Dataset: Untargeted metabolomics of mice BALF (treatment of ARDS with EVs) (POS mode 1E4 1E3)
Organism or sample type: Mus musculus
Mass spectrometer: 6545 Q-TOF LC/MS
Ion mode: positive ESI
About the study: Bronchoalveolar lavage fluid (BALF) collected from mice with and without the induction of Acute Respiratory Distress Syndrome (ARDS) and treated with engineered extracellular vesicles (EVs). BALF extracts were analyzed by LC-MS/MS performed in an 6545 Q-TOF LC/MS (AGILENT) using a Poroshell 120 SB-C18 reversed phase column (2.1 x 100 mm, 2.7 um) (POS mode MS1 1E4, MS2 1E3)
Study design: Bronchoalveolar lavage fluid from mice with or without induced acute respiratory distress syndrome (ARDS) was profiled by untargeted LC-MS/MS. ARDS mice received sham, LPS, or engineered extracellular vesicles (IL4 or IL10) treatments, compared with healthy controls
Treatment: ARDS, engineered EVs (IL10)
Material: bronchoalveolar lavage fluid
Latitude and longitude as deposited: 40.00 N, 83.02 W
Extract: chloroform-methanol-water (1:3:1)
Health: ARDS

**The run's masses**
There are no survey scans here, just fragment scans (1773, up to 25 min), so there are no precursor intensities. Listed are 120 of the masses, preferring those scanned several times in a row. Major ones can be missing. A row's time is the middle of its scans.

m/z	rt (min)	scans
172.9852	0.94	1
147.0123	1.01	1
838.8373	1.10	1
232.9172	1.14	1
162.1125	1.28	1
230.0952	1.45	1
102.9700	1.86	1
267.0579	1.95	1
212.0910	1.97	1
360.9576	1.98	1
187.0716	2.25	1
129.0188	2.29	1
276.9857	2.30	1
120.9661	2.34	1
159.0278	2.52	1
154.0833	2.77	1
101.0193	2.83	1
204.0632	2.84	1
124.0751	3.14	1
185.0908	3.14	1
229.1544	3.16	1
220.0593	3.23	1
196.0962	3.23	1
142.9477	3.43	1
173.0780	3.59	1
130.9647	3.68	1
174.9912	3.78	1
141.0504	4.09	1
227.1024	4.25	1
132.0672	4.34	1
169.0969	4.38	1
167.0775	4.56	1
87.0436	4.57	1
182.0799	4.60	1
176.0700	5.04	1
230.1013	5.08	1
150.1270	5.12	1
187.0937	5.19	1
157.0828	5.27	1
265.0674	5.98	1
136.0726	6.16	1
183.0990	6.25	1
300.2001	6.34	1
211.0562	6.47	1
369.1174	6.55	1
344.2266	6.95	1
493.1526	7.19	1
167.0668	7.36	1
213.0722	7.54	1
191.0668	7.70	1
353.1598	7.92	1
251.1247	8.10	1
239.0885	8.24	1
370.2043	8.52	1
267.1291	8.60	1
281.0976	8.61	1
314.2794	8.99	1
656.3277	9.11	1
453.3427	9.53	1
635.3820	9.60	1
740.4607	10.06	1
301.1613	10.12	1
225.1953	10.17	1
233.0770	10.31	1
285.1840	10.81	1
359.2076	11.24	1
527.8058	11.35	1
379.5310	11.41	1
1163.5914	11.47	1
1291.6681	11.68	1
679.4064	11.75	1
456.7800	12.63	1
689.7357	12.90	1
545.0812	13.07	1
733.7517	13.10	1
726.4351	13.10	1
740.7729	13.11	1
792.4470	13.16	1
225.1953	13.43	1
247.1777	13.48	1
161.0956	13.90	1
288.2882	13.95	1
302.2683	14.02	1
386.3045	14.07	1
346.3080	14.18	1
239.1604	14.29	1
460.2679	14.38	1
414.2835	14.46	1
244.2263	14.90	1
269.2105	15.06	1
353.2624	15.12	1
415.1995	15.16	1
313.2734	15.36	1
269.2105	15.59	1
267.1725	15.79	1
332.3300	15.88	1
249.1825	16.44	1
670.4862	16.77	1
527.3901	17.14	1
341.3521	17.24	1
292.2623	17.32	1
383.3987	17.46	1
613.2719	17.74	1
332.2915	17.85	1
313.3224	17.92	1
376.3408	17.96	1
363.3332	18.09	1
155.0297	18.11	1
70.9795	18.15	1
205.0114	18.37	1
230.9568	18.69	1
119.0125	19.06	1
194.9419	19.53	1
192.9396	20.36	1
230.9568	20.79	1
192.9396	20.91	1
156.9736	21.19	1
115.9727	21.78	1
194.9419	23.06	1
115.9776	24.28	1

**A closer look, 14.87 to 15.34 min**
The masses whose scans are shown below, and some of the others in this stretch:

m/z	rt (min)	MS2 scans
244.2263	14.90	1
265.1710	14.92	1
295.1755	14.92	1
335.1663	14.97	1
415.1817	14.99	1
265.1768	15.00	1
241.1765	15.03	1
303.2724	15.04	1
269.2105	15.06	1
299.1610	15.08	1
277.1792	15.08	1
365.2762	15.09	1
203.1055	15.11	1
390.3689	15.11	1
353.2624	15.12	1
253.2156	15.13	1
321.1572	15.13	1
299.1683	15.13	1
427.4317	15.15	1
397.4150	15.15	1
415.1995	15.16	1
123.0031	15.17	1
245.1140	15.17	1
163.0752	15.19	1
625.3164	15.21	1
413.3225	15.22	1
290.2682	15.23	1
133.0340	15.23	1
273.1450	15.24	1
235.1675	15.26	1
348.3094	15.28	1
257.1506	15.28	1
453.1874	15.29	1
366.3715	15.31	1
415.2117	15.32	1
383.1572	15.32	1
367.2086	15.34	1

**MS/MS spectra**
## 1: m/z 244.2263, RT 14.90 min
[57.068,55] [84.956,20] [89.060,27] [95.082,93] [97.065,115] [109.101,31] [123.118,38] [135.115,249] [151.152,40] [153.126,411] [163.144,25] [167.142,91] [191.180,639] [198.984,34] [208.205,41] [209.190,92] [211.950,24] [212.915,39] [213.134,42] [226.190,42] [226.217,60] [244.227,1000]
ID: Tentative composition C14H30NO2+. (p = 0.70).
Annotated peaks: 244.227 C14H30NO2+ (precursor); 226.217 C14H28NO+ loss of H2O; 209.190 C14H25O+ loss of H2O + NH3; 208.205 C14H26N+ loss of 2 H2O; 191.180 C14H23+ loss of 2 H2O + NH3; 167.142 C11H19O+; 123.118 C9H15+; 109.101 C8H13+; 97.065 C6H9O+

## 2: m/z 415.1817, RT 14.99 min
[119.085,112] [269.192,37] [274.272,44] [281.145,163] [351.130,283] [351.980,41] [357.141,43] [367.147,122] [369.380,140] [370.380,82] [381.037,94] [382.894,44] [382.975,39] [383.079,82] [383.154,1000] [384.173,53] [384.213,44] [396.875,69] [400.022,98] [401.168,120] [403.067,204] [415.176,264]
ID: Precursor loses CH4O to 383.154.

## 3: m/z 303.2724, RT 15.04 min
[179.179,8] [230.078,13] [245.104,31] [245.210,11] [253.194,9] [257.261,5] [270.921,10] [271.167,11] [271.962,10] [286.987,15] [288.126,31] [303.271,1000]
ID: Tentative composition C17H36NO3+. What was isolated is the M+1 isotope of that ion.

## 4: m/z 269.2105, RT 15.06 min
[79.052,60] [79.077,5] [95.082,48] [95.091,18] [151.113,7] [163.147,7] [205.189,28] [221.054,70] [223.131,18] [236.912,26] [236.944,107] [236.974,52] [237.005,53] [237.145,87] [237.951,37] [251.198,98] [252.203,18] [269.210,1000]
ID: Ion formula C16H29O3+; adduct and structure open. This scan alone may not settle the call.

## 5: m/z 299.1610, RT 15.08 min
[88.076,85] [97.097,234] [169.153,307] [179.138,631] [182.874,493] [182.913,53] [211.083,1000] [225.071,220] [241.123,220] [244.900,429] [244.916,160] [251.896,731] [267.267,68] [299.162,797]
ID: Tentative composition C17H24NaO3+. Another ion of the same compound would help confirm this. Much of the strong signal is not assigned to this ion.

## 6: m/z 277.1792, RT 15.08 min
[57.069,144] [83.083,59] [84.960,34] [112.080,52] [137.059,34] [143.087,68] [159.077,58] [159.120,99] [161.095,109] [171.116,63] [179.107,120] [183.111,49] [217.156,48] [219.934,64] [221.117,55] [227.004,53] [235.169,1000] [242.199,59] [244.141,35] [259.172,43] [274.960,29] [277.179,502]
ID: Tentative composition C17H25O3+. This scan alone may not settle the call. (p = 0.85).
Annotated peaks: 277.179 C17H25O3+ (precursor); 235.169 C15H23O2+ loss of C2H2O; 221.117 C13H17O3+ loss of C4H8; 179.107 C11H15O2+ loss of C6H10O; 171.116 C13H15+; 161.095 C11H13O+; 57.069 C4H9+

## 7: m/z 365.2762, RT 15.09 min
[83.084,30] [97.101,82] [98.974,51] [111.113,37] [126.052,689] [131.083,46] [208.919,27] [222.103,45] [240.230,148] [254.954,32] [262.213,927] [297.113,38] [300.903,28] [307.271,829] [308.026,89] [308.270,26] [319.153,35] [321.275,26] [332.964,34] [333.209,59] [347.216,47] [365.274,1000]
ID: [M+Na]+ of C19H38N2O3: Lauramidopropyl betaine, CCCCCCCCCCCC(=O)NCCC[N+](C)(C)CC(=O)[O-], or an isomer much like it. (p = 0.90). Class: Carboxylic acids and derivatives.
Annotated peaks: 365.274 C19H38N2NaO3+ (precursor); 307.271 C17H36N2NaO+ loss of C2H2O2; 262.213 C15H29NNaO+; 240.230 C15H30NO+; 126.052 C4H9NNaO2+; 97.101 C7H13+

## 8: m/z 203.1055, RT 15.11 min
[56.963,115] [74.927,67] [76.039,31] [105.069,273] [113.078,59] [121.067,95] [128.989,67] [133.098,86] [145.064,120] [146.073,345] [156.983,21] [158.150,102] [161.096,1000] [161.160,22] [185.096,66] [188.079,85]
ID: Ion C13H15O2+, likely [M+H]+ of C13H14O2; structure open. This scan alone may not settle the call. (p = 0.83).
Annotated peaks: 185.096 C13H13O+ loss of H2O; 161.096 C11H13O+ loss of C2H2O; 145.064 C10H9O+ loss of C3H6O; 105.069 C8H9+ loss of C5H6O2
Candidates for C13H14O2 [M+H]+, with the chance of each: 13% octadecanoyl-[ACP], C=C(C)C1Cc2cc(C(C)=O)ccc2O1; 3% [(6S)-2-bicyclo[4.4.1]undeca-1,3,7,9-tetraenyl] acetate, CC(=O)OC1=C2C=CC=CC(CC=C1)C2; 84% other

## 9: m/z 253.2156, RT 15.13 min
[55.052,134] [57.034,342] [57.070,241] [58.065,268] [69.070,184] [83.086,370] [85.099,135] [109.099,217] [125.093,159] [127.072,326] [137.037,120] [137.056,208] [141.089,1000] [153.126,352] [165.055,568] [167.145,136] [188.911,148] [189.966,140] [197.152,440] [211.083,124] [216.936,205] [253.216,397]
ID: Ion formula C16H29O2+; adduct and structure open. Much of the strong signal is not assigned to this ion.

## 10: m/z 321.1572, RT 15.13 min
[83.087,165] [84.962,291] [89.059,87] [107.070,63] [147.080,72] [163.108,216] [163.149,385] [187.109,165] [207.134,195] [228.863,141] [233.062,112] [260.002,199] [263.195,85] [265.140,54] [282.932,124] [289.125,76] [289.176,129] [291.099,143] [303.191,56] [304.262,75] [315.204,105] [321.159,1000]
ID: No confident match or formula.

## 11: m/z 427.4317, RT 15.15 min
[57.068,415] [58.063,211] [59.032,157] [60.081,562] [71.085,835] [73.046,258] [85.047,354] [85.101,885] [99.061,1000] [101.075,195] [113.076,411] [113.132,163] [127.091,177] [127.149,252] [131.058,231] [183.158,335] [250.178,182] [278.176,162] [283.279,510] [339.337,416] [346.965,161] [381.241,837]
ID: No confident match or formula.

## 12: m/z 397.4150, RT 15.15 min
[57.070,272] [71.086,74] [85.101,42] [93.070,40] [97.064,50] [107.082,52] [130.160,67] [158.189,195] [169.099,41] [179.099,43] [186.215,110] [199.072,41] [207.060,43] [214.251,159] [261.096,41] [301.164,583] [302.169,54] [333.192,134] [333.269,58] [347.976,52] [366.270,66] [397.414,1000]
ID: Tentative composition C25H53N2O+. This scan alone may not settle the call.

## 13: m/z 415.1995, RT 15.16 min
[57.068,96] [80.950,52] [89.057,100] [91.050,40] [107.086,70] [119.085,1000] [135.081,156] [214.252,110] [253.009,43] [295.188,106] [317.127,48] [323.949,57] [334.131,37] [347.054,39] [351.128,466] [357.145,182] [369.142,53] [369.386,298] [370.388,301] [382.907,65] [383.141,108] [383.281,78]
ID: Not annotated.

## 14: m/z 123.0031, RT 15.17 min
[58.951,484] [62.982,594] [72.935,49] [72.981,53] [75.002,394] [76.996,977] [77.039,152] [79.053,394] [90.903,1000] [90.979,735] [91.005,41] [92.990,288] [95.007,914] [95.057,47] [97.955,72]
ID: Likely inorganic or metal-containing ion. This scan alone may not settle the call. (p = 0.66)

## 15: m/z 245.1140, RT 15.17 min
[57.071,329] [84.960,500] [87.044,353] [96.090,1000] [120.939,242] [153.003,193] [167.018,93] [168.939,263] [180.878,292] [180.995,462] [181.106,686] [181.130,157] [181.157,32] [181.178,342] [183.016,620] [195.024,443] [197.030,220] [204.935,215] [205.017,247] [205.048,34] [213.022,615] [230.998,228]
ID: Not annotated.

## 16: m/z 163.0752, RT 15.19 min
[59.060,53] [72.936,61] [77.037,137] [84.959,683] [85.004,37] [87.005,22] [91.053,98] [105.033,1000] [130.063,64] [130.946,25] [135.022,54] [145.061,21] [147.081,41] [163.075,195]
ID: Ion formula C10H11O2+; adduct and structure open. (p = 0.99).
Annotated peaks: 163.075 C10H11O2+ (precursor); 105.033 C7H5O+ loss of C3H6O; 91.053 C7H7+ loss of C3H4O2
Candidates for C10H12O3 [M+H-H2O]+, with the chance of each: 6% 2-hydroxypropyl benzoate, CC(O)COC(=O)c1ccccc1; 4% 3-hydroxypropyl benzoate, O=C(OCCCO)c1ccccc1; 90% other

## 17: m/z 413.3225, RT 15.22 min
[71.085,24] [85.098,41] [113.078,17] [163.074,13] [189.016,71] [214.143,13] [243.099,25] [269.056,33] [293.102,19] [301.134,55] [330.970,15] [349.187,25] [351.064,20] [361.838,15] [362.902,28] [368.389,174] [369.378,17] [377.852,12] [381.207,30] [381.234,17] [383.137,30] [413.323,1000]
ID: Tentative composition C22H46NaO5+. Another ion of the same compound would help confirm this.

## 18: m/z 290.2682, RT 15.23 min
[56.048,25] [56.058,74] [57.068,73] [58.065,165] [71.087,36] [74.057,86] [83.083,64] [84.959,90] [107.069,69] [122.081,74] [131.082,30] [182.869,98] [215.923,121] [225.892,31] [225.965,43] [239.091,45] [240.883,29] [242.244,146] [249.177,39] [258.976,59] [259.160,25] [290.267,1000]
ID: Tentative composition C16H36NO3+.

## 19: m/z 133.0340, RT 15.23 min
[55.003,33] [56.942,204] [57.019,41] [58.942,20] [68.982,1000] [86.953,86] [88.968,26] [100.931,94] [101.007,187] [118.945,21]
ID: Likely magnesium adduct ion: MgC3H9O4+. (p = 0.74)

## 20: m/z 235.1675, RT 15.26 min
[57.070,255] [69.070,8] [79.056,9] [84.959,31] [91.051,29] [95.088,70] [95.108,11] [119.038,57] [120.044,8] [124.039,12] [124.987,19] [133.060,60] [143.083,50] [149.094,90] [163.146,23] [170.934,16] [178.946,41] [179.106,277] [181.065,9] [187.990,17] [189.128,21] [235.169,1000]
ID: Tentative composition C15H23O2+. (p = 0.79).
Annotated peaks: 235.169 C15H23O2+ (precursor); 189.128 C13H17O+ loss of C2H6O; 179.106 C11H15O2+ loss of C4H8; 57.070 C4H9+

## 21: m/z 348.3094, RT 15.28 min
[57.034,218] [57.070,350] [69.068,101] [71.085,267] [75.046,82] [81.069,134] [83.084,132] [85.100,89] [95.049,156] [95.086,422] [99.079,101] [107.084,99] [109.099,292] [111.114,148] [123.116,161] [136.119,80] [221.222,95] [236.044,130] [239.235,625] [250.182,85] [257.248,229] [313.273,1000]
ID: C19H38O4, [M+NH4]+: MG 16:0 or an isomer (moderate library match). Compound class: monoacylglycerol.
Annotated peaks: 313.273 C19H37O3+ loss of H2O + NH3; 257.248 C16H33O2+ loss of C3H9NO2; 239.235 C16H31O+; 123.116 C9H15+; 95.086 C7H11+; 85.100 C6H13+; 83.084 C6H11+; 81.069 C6H9+; 71.085 C5H11+

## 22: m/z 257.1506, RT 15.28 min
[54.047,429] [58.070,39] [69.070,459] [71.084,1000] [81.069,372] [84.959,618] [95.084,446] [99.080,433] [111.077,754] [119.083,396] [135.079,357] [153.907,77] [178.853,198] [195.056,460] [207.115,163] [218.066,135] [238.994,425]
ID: Tentative composition C15H22NaO2+. Another ion of the same compound would help confirm this. (p = 0.77).
Annotated peaks: 135.079 C9H11O+; 111.077 C5H12NaO+; 99.080 C6H11O+; 95.084 C7H11+; 71.084 C5H11+; 69.070 C5H9+

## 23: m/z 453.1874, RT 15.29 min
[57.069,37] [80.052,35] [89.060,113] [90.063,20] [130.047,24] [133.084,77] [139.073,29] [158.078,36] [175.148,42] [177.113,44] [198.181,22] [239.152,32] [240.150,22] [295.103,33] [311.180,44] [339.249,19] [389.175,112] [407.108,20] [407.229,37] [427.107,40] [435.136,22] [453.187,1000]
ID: Tentative composition C24H30NaO7+.

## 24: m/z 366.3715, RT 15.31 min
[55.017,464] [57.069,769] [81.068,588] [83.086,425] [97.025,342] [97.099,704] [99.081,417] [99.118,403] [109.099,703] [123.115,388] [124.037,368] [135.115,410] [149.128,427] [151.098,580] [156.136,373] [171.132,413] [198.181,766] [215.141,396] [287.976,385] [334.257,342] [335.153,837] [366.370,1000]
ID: No annotation.

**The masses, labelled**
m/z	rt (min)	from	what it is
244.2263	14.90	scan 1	tentatively C14H30NO2+
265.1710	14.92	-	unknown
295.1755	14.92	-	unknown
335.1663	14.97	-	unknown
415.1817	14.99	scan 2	unknown
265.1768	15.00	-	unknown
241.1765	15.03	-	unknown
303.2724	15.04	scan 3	perhaps an isotope peak of C17H36NO3+
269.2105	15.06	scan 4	probably C16H29O3+
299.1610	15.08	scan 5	tentatively C17H24NaO3+ (the spectrum may be mixed)
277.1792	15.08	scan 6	tentatively C17H25O3+
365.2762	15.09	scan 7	Lauramidopropyl betaine or an isomer, C19H38N2O3 [M+Na]+, usually a lab contaminant
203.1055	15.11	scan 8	probably C13H14O2 [M+H]+
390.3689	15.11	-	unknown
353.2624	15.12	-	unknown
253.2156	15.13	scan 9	probably C16H29O2+ (the spectrum may be mixed)
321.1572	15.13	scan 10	unknown
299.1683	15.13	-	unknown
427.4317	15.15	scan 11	unknown
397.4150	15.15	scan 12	tentatively C25H53N2O+
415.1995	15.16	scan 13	unknown
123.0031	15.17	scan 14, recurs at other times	probably an inorganic or metal-containing ion (perhaps background, or a peak's tail)
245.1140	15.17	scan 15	unknown
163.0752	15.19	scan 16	C10H11O2+
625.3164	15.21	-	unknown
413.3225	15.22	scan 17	tentatively C22H46NaO5+
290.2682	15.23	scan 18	tentatively C16H36NO3+
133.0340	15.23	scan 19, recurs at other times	probably a magnesium adduct ion (perhaps background, or a peak's tail)
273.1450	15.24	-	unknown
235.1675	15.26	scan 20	tentatively C15H23O2+
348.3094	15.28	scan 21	tentatively MG 16:0 or an isomer, C19H38O4 [M+NH4]+
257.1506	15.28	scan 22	tentatively C15H22NaO2+
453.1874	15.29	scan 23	tentatively C24H30NaO7+
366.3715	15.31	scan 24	unknown
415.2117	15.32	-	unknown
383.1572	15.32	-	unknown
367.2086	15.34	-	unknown